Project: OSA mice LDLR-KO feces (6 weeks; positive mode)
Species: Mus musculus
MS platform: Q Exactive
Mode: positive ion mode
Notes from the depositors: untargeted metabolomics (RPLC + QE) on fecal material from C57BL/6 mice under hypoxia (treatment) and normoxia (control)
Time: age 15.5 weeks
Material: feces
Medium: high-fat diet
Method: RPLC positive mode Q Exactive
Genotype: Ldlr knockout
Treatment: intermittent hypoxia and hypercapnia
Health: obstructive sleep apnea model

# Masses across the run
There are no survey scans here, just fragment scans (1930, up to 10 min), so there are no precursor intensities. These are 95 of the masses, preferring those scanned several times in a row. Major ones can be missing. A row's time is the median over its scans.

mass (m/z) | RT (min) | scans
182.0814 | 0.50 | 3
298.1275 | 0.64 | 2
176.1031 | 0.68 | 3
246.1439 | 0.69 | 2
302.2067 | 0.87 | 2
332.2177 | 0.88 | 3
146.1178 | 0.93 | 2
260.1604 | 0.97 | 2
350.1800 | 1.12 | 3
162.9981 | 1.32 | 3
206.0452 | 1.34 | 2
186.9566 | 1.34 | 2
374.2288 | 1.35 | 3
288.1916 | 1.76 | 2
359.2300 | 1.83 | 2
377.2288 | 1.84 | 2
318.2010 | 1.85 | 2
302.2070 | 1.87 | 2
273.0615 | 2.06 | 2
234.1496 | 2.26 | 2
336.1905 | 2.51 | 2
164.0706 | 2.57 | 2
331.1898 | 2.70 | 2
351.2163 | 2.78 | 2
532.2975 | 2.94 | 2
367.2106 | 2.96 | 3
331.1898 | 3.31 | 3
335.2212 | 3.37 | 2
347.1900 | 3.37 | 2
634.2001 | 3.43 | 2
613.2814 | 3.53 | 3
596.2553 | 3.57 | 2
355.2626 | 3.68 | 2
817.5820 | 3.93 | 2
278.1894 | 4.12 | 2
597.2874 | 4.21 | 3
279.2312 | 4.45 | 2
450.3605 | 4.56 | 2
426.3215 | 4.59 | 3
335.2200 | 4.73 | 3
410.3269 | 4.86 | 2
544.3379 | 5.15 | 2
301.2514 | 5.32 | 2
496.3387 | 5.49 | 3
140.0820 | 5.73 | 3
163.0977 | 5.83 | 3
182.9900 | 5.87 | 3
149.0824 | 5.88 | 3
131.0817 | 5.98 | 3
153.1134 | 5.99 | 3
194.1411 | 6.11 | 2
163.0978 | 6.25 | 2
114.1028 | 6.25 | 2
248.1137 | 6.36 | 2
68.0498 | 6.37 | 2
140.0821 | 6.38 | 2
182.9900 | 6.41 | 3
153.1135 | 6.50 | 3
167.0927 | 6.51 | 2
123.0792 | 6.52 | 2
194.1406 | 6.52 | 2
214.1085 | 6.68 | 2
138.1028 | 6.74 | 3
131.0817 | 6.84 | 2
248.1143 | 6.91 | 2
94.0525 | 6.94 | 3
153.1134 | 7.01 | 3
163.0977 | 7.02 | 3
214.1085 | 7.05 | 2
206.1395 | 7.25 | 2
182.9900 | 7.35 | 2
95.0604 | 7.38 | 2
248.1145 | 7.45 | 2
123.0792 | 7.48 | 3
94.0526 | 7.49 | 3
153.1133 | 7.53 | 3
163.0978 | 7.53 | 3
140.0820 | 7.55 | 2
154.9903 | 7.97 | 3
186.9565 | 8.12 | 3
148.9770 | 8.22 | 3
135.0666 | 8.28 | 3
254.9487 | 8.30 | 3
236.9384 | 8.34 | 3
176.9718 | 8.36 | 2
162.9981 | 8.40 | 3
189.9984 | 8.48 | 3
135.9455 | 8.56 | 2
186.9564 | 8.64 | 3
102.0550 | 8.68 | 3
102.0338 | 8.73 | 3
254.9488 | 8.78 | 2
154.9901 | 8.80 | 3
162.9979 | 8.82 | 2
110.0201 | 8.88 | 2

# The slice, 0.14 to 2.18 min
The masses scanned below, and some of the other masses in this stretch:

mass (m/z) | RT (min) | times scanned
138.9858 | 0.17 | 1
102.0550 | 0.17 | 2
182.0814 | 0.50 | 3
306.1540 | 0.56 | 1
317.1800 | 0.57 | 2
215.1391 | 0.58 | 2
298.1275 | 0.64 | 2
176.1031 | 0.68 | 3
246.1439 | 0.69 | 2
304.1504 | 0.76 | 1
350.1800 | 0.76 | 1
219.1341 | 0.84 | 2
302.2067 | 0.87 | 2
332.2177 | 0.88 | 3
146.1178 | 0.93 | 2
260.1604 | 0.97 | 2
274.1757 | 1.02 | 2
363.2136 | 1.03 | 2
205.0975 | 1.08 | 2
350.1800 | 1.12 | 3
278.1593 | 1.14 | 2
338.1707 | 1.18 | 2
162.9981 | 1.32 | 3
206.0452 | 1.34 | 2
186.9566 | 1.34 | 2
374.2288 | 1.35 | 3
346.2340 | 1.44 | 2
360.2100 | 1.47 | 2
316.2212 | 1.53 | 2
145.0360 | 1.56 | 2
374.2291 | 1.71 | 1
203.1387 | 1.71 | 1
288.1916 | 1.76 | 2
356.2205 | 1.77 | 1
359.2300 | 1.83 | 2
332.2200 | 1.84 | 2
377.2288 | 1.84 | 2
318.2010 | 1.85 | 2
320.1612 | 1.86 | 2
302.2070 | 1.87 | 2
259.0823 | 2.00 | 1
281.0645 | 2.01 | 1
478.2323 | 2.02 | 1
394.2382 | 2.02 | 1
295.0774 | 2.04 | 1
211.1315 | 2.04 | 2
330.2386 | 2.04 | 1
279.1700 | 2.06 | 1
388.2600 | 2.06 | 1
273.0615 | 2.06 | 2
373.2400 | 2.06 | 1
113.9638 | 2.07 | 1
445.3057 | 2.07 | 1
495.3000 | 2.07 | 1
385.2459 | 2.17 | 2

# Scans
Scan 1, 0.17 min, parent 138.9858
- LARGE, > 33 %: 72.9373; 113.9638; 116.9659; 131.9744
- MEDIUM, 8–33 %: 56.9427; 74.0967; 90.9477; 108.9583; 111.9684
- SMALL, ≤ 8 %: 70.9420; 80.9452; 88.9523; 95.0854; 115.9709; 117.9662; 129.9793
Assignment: Likely inorganic or metal-containing ion.

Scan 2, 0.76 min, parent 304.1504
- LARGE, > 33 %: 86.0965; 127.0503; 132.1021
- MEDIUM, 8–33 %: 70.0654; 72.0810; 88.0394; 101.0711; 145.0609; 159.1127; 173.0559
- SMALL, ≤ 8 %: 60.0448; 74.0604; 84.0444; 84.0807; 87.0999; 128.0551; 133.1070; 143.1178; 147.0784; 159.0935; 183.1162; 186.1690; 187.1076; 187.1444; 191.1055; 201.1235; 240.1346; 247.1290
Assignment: C12H22N3O6+; most likely C12H21N3O6 as [M+H]+. No structure assigned.
Fragment ions: 247.1290 = C10H19N2O5+ (C2H3NO lost); 240.1346 = C11H18N3O3+ (CH2O2 + H2O lost); 201.1235 = C9H17N2O3+; 187.1444 = C9H19N2O2+; 187.1076 = C8H15N2O3+; 173.0559 = C6H9N2O4+; 159.1127 = C7H15N2O2+; 145.0609 = C5H9N2O3+; 143.1178 = C7H15N2O+; 132.1021 = C6H14NO2+; 127.0503 = C5H7N2O2+; 101.0711 = C4H9N2O+; 88.0394 = C3H6NO2+; 86.0965 = C5H12N+; 84.0807 = C5H10N+; 84.0444 = C4H6NO+; 74.0604 = C3H8NO+; 72.0810 = C4H10N+; 70.0654 = C4H8N+; 60.0448 = C2H6NO+

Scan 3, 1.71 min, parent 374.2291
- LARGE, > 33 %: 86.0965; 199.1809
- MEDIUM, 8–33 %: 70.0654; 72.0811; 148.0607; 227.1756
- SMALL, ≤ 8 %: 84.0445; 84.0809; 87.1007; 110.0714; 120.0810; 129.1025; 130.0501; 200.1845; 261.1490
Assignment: [M+H]+ of C17H31N3O6; a weak lead is Ile-Ile-Glu, CCC(C)C(N)C(=O)NC(C(=O)NC(CCC(=O)O)C(=O)O)C(C)CC or something close to it.
Fragment ions: 261.1490 = C16H21O3+; 227.1756 = C12H23N2O2+; 199.1809 = C11H23N2O+; 148.0607 = C5H10NO4+; 129.1025 = C6H13N2O+; 120.0810 = C8H10N+; 110.0714 = C5H8N3+; 86.0965 = C5H12N+; 72.0811 = C4H10N+; 70.0654 = C4H8N+
Ranked candidates for C17H31N3O6 [M+H]+: Ile-Ile-Glu, CCC(C)C(N)C(=O)NC(C(=O)NC(CCC(=O)O)C(=O)O)C(C)CC: 0.16; Leu-Leu-Glu, CC(C)CC(N)C(=O)NC(CC(C)C)C(=O)NC(CCC(=O)O)C(=O)O: 0.10; Ile-Leu-Glu, CCC(C)C(N)C(=O)NC(CC(C)C)C(=O)NC(CCC(=O)O)C(=O)O: 0.07; Leu-Ile-Glu, CCC(C)C(NC(=O)C(N)CC(C)C)C(=O)NC(CCC(=O)O)C(=O)O: 0.05; other: 0.62

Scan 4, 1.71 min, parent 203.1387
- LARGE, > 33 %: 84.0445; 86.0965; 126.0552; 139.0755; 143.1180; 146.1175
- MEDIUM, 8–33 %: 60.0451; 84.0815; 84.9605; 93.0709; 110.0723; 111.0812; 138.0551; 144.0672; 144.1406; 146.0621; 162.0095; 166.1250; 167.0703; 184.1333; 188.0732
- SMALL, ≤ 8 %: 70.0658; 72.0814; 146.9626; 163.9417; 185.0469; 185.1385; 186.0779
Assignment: Ion formula probably C9H19N2O3+.
Fragment ions: 146.1175 = C7H16NO2+ (C2H3NO lost); 143.1180 = C7H15N2O+ (C2H4O2 lost); 139.0755 = C8H11O2+; 126.0552 = C6H8NO2+; 111.0812 = C7H11O+ (C2H8N2O2 lost); 93.0709 = C7H9+; 86.0965 = C5H12N+; 84.0815 = C5H10N+; 84.0445 = C4H6NO+; 72.0814 = C4H10N+; 70.0658 = C4H8N+; 60.0451 = C2H6NO+

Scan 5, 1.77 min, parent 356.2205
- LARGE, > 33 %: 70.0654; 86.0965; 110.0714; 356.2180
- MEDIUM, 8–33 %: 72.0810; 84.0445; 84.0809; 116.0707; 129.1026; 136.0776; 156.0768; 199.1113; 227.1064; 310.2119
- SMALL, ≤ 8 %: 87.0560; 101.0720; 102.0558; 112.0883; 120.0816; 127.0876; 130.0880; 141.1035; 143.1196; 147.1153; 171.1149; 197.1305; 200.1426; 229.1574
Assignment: Comes out with scan 3, and together they fit one molecule, C17H31N3O6, as [M+H]+ there and [M+H-H2O]+ here. Going by this scan only: Low-mass fragments fit 120.0816 C8H10N+, 116.0707 C5H10NO2+, 101.0720 C4H9N2O+, 87.0560 C3H7N2O+, 86.0965 C5H12N+, 84.0809 C5H10N+, 84.0445 C4H6NO+, 72.0810 C4H10N+, 70.0654 C4H8N+. Commonly read as 86.0965 (leucine or isoleucine immonium), 84.0809 (lysine or pipecolate immonium), 84.0445 (glutamate or glutamine fragment), though other structures fit.

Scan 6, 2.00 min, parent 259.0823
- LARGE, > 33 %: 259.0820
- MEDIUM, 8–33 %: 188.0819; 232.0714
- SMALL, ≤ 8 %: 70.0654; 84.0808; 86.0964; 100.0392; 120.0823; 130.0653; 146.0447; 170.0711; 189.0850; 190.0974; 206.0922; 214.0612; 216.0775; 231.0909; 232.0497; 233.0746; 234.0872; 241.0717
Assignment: C12H11N4O3+; most likely C12H10N4O3 as [M+H]+. No structure assigned. Class: Pteridines and derivatives.
Fragment ions: 259.0820 = C12H11N4O3+ (precursor); 241.0717 = C12H9N4O2+ (H2O lost); 232.0714 = C11H10N3O3+ (HCN lost); 216.0775 = C11H10N3O2+ (HNCO lost); 214.0612 = C11H8N3O2+ (CH3NO lost); 188.0819 = C10H10N3O+ (C2HNO2 lost); 170.0711 = C10H8N3+ (C2H3NO3 lost); 130.0653 = C9H8N+; 100.0392 = C4H6NO2+
Ranked candidates for C12H10N4O3 [M+H]+: 11-hydroxylumichrome, Cc1cc2nc3[nH]c(=O)[nH]c(=O)c3nc2cc1CO: 0.17; 8-methoxy-7-methyl-1H-benzo[g]pteridine-2,4-dione, COc1cc2nc3[nH]c(=O)[nH]c(=O)c3nc2cc1C: 0.04; 8-(hydroxymethyl)-7-methyl-1H-benzo[g]pteridine-2,4-dione, Cc1cc2nc3c(=O)[nH]c(=O)nc-3[nH]c2cc1CO (in silico): 0.03; other: 0.76

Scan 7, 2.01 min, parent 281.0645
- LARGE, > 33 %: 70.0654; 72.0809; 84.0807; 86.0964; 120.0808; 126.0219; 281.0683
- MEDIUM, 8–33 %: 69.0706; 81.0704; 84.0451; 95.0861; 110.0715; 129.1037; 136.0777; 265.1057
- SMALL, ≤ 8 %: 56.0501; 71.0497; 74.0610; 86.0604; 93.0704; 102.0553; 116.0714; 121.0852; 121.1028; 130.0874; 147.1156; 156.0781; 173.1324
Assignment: Comes out with scan 6, and together they fit one molecule, C12H10N4O3, as [M+H]+ there and [M+Na]+ here. So this ion is probably C12H10N4NaO3+.

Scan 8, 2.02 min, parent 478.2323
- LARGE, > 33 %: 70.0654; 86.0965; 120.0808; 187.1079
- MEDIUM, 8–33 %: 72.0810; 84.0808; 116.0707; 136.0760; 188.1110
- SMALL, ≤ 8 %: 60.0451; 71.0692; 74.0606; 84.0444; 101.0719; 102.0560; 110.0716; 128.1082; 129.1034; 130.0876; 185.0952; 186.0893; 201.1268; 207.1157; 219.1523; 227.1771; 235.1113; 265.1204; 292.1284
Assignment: Ion formula probably C22H32N5O7+. This scan alone may not settle the call.
Fragment ions: 292.1284 = C14H18N3O4+; 235.1113 = C17H15O+; 207.1157 = C16H15+; 201.1268 = C14H17O+; 187.1079 = C8H15N2O3+; 185.0952 = C13H13O+; 136.0760 = C8H10NO+; 128.1082 = C7H14NO+; 120.0808 = C8H10N+; 116.0707 = C5H10NO2+; 110.0716 = C5H8N3+; 102.0560 = C4H8NO2+; 101.0719 = C4H9N2O+; 86.0965 = C5H12N+; 84.0808 = C5H10N+; 84.0444 = C4H6NO+; 72.0810 = C4H10N+; 70.0654 = C4H8N+; 60.0451 = C2H6NO+

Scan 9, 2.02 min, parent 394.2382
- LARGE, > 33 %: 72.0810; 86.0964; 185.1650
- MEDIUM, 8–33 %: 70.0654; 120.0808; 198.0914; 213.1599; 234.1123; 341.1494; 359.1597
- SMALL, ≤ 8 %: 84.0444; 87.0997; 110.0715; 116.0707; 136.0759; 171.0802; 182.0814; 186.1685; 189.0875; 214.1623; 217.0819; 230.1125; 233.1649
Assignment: Low-mass fragments fit 120.0808 C8H10N+, 116.0707 C5H10NO2+, 86.0964 C5H12N+, 72.0810 C4H10N+, 70.0654 C4H8N+. Commonly read as 86.0964 (leucine or isoleucine immonium), 70.0654 (proline immonium), though other structures fit.

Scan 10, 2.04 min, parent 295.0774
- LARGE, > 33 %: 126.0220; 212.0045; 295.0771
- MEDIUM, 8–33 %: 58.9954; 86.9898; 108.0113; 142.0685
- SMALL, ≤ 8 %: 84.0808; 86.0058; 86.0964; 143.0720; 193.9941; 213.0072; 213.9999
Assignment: C10H19N2O4S2+; most likely C10H18N2O4S2 as [M+H]+. No structure assigned. Class: Carboxylic acids and derivatives.
Fragment ions: 295.0771 = C10H19N2O4S2+ (precursor); 213.9999 = C8H8NO2S2+; 212.0045 = C5H10NO4S2+ (C5H9N lost); 193.9941 = C5H8NO3S2+; 142.0685 = C7H12NS+; 126.0220 = C2H8NO3S+; 108.0113 = C2H6NO2S+; 86.9898 = C3H3OS+; 86.0964 = C5H12N+; 86.0058 = C3H4NS+; 84.0808 = C5H10N+; 58.9954 = C2H3S+
Ranked candidates for C10H18N2O4S2 [M+H]+: CCC(C)C1=NC(C(=O)NCCS(=O)(=O)O)CS1: 0.48; other: 0.52

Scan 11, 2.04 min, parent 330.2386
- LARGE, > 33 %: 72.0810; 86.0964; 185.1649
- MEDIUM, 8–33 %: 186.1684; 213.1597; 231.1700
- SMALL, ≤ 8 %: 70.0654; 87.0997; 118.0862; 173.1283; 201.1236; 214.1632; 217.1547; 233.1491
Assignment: C16H32N3O4+; most likely C16H31N3O4 as [M+H]+. No structure assigned.
Fragment ions: 231.1700 = C11H23N2O3+ (C5H9NO lost); 217.1547 = C10H21N2O3+; 213.1597 = C11H21N2O2+; 201.1236 = C9H17N2O3+; 185.1649 = C10H21N2O+; 173.1283 = C8H17N2O2+; 86.0964 = C5H12N+; 72.0810 = C4H10N+; 70.0654 = C4H8N+
Ranked candidates for C16H31N3O4 [M+H]+: Leu-Val-Val, CC(C)CC(N)C(=O)NC(C(=O)NC(C(=O)O)C(C)C)C(C)C: 0.11; Ile-Val-Val, CCC(C)C(N)C(=O)NC(C(=O)NC(C(=O)O)C(C)C)C(C)C: 0.05; Val-Ile-Val, CCC(C)C(NC(=O)C(N)C(C)C)C(=O)NC(C(=O)O)C(C)C: 0.05; Val-Leu-Val, CC(C)CC(NC(=O)C(N)C(C)C)C(=O)NC(C(=O)O)C(C)C: 0.03; other: 0.76

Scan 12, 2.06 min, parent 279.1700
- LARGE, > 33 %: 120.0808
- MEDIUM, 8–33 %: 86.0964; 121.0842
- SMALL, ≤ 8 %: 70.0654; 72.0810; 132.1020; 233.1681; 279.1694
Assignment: [M+H]+ of C15H22N2O3; a weak lead is H-Leu-Phe-OH, CC(C)CC(N)C(=O)NC(Cc1ccccc1)C(=O)O or something close to it.
Fragment ions: 279.1694 = C15H23N2O3+ (precursor); 132.1020 = C6H14NO2+; 120.0808 = C8H10N+; 86.0964 = C5H12N+; 70.0654 = C4H8N+
Ranked candidates for C15H22N2O3 [M+H]+: H-Leu-Phe-OH, CC(C)CC(N)C(=O)NC(Cc1ccccc1)C(=O)O: 0.31; Phenylalanylisoleucine, CCC(C)C(NC(=O)C(N)Cc1ccccc1)C(=O)O: 0.11; H-Ile-Phe, CCC(C)C(N)C(=O)NC(Cc1ccccc1)C(=O)O: 0.08; H-Phe-Leu-OH, CC(C)CC(NC(=O)C(N)Cc1ccccc1)C(=O)O: 0.03; other: 0.47

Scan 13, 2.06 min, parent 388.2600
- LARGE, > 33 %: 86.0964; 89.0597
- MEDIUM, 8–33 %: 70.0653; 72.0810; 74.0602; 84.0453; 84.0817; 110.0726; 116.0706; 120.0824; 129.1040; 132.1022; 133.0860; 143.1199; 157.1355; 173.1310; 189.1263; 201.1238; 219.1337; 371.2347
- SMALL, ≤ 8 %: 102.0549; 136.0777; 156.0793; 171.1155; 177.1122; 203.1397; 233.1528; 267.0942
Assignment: Mass differences fit NH3 to 371.2347. Low-mass fragments fit 116.0706 C5H10NO2+, 102.0549 C4H8NO2+, 89.0597 C4H9O2+, 86.0964 C5H12N+, 84.0817 C5H10N+, 84.0453 C4H6NO+, 74.0602 C3H8NO+, 72.0810 C4H10N+, 70.0653 C4H8N+. Commonly read as 89.0597 (polyethylene glycol unit), 86.0964 (leucine or isoleucine immonium), 70.0653 (proline immonium), though other structures fit.

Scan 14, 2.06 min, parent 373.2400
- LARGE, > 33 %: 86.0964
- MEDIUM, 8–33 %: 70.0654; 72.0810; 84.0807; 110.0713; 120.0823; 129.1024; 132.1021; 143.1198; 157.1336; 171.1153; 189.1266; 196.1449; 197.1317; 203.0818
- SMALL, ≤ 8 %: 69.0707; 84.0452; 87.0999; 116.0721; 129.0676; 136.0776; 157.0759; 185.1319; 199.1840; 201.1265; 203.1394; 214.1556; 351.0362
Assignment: Low-mass fragments fit 157.0759 C10H9N2+, 86.0964 C5H12N+, 84.0807 C5H10N+, 84.0452 C4H6NO+, 72.0810 C4H10N+, 70.0654 C4H8N+. Commonly read as 86.0964 (leucine or isoleucine immonium), 70.0654 (proline immonium), though other structures fit.

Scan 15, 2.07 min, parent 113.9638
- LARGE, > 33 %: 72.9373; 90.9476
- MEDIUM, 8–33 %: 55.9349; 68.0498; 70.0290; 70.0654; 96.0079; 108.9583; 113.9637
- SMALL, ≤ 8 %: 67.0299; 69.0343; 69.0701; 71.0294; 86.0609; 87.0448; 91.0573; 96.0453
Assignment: Reads as iron adduct ion (FeC2H4NO+).

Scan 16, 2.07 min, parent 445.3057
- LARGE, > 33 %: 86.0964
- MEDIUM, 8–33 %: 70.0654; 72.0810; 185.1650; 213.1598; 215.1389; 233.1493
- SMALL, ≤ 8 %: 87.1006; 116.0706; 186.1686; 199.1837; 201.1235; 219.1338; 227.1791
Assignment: Low-mass fragments fit 116.0706 C5H10NO2+, 86.0964 C5H12N+, 72.0810 C4H10N+, 70.0654 C4H8N+. Commonly read as 86.0964 (leucine or isoleucine immonium), though other structures fit. Candidate ion formulas, none certain: C26H41N2O4+, score 0.32.

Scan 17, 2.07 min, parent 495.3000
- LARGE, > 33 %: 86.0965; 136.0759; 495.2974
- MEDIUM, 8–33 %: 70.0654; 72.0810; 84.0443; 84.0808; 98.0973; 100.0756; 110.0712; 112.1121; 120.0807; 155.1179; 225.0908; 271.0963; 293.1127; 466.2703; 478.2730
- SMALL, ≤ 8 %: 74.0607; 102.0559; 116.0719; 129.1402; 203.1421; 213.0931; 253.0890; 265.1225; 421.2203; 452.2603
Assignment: C28H39N4O4+; most likely C28H38N4O4 as [M+H]+. No structure assigned.
Fragment ions: 495.2974 = C28H39N4O4+ (precursor); 478.2730 = C28H36N3O4+ (NH3 lost); 466.2703 = C27H36N3O4+ (CH3N lost); 265.1225 = C18H17O2+; 253.0890 = C19H11N+•; 225.0908 = C15H13O2+; 155.1179 = C8H15N2O+; 136.0759 = C8H10NO+; 120.0807 = C8H10N+; 116.0719 = C5H10NO2+; 112.1121 = C7H14N+; 110.0712 = C5H8N3+; 102.0559 = C4H8NO2+; 100.0756 = C5H10NO+; 98.0973 = C6H12N+; 86.0965 = C5H12N+; 84.0808 = C5H10N+; 84.0443 = C4H6NO+; 74.0607 = C3H8NO+; 72.0810 = C4H10N+; 70.0654 = C4H8N+
Ranked candidates for C28H38N4O4 [M+H]+: O=C1CC2NCCCNCCCCN(CCCN1)C(=O)CCc1ccc(O)c(c1)Oc1ccc2cc1 (in silico): 0.17; other: 0.83

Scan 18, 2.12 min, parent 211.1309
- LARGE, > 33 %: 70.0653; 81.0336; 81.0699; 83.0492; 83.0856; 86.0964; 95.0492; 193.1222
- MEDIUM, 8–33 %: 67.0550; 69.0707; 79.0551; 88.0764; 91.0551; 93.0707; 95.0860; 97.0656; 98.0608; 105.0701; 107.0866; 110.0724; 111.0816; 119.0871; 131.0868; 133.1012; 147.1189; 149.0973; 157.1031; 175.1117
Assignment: Low-mass fragments fit 88.0764 C4H10NO+, 86.0964 C5H12N+, 83.0856 C6H11+, 69.0707 C5H9+. Commonly read as 86.0964 (leucine or isoleucine immonium), though other structures fit.

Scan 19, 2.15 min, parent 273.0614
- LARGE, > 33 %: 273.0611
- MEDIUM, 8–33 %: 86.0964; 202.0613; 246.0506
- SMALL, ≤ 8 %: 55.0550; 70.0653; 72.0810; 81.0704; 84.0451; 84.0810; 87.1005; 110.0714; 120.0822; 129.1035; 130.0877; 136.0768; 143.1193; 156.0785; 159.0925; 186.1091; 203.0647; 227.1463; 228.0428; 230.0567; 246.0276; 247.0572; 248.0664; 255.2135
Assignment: C12H9N4O4+; most likely C12H8N4O4 as [M+H]+. No structure assigned.

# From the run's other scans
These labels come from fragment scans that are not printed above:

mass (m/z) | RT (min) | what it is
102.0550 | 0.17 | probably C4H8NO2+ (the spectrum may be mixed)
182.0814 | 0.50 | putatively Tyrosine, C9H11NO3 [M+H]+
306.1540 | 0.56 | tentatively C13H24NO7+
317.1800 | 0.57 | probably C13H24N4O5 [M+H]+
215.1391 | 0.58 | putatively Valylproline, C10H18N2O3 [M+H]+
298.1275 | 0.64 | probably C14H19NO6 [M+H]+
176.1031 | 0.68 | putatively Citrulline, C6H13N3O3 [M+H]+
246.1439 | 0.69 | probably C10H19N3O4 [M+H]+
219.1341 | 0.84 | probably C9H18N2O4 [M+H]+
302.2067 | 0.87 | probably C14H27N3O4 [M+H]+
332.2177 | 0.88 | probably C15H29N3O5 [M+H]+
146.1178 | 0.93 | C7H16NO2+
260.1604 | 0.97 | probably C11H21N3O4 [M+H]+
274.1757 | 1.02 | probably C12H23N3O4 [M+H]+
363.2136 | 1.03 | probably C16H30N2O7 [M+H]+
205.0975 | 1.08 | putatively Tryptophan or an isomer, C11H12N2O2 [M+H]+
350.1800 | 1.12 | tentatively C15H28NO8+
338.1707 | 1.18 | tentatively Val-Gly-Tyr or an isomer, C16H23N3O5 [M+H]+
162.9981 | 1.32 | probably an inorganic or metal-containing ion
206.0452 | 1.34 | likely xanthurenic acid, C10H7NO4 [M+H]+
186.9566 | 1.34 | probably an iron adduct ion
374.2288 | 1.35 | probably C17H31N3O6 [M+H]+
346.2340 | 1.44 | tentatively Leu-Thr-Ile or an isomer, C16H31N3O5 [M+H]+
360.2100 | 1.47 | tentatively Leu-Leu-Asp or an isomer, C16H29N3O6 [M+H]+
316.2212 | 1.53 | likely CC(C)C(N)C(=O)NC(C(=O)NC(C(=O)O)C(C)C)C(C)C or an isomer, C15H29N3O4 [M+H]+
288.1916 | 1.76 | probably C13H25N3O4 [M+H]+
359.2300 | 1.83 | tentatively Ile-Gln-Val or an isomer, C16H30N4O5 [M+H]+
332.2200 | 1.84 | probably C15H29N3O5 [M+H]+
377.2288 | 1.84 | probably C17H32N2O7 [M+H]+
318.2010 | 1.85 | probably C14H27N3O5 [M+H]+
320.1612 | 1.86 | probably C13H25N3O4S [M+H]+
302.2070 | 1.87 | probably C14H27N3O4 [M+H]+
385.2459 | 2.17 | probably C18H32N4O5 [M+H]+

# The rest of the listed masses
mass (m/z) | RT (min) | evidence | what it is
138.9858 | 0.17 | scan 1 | probably an inorganic or metal-containing ion
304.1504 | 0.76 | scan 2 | probably C12H21N3O6 [M+H]+
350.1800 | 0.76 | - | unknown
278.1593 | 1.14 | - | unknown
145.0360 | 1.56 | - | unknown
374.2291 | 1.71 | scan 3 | tentatively Ile-Ile-Glu or an isomer, C17H31N3O6 [M+H]+
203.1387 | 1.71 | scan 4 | tentatively C9H19N2O3+
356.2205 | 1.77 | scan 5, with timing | probably [M+H-H2O]+ of the molecule that gives 374.2291 (tentatively Ile-Ile-Glu or an isomer)
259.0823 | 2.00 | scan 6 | probably C12H10N4O3 [M+H]+
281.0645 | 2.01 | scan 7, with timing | probably [M+Na]+ of the molecule that gives 259.0823 (C12H10N4O3)
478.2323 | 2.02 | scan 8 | tentatively C22H32N5O7+
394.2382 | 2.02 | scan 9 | unknown
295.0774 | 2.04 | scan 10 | probably C10H18N2O4S2 [M+H]+
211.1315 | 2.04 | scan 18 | unknown
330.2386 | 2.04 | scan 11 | probably C16H31N3O4 [M+H]+
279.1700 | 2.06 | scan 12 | tentatively H-Leu-Phe-OH or an isomer, C15H22N2O3 [M+H]+
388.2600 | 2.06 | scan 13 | unknown
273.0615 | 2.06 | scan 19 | probably C12H8N4O4 [M+H]+
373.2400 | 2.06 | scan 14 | unknown
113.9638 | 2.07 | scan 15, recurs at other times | probably an iron adduct ion (perhaps background, or a peak's tail)
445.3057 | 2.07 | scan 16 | unknown
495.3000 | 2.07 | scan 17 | probably C28H38N4O4 [M+H]+

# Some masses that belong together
- At 1.71 min, 2 masses probably come from one molecule, tentatively Ile-Ile-Glu or an isomer (C17H31N3O6): 374.2291 [M+H]+ and 356.2205 [M+H-H2O]+.
- At 2.00 min, 2 masses probably come from one molecule, C12H10N4O3: 259.0823 [M+H]+ and 281.0645 [M+Na]+.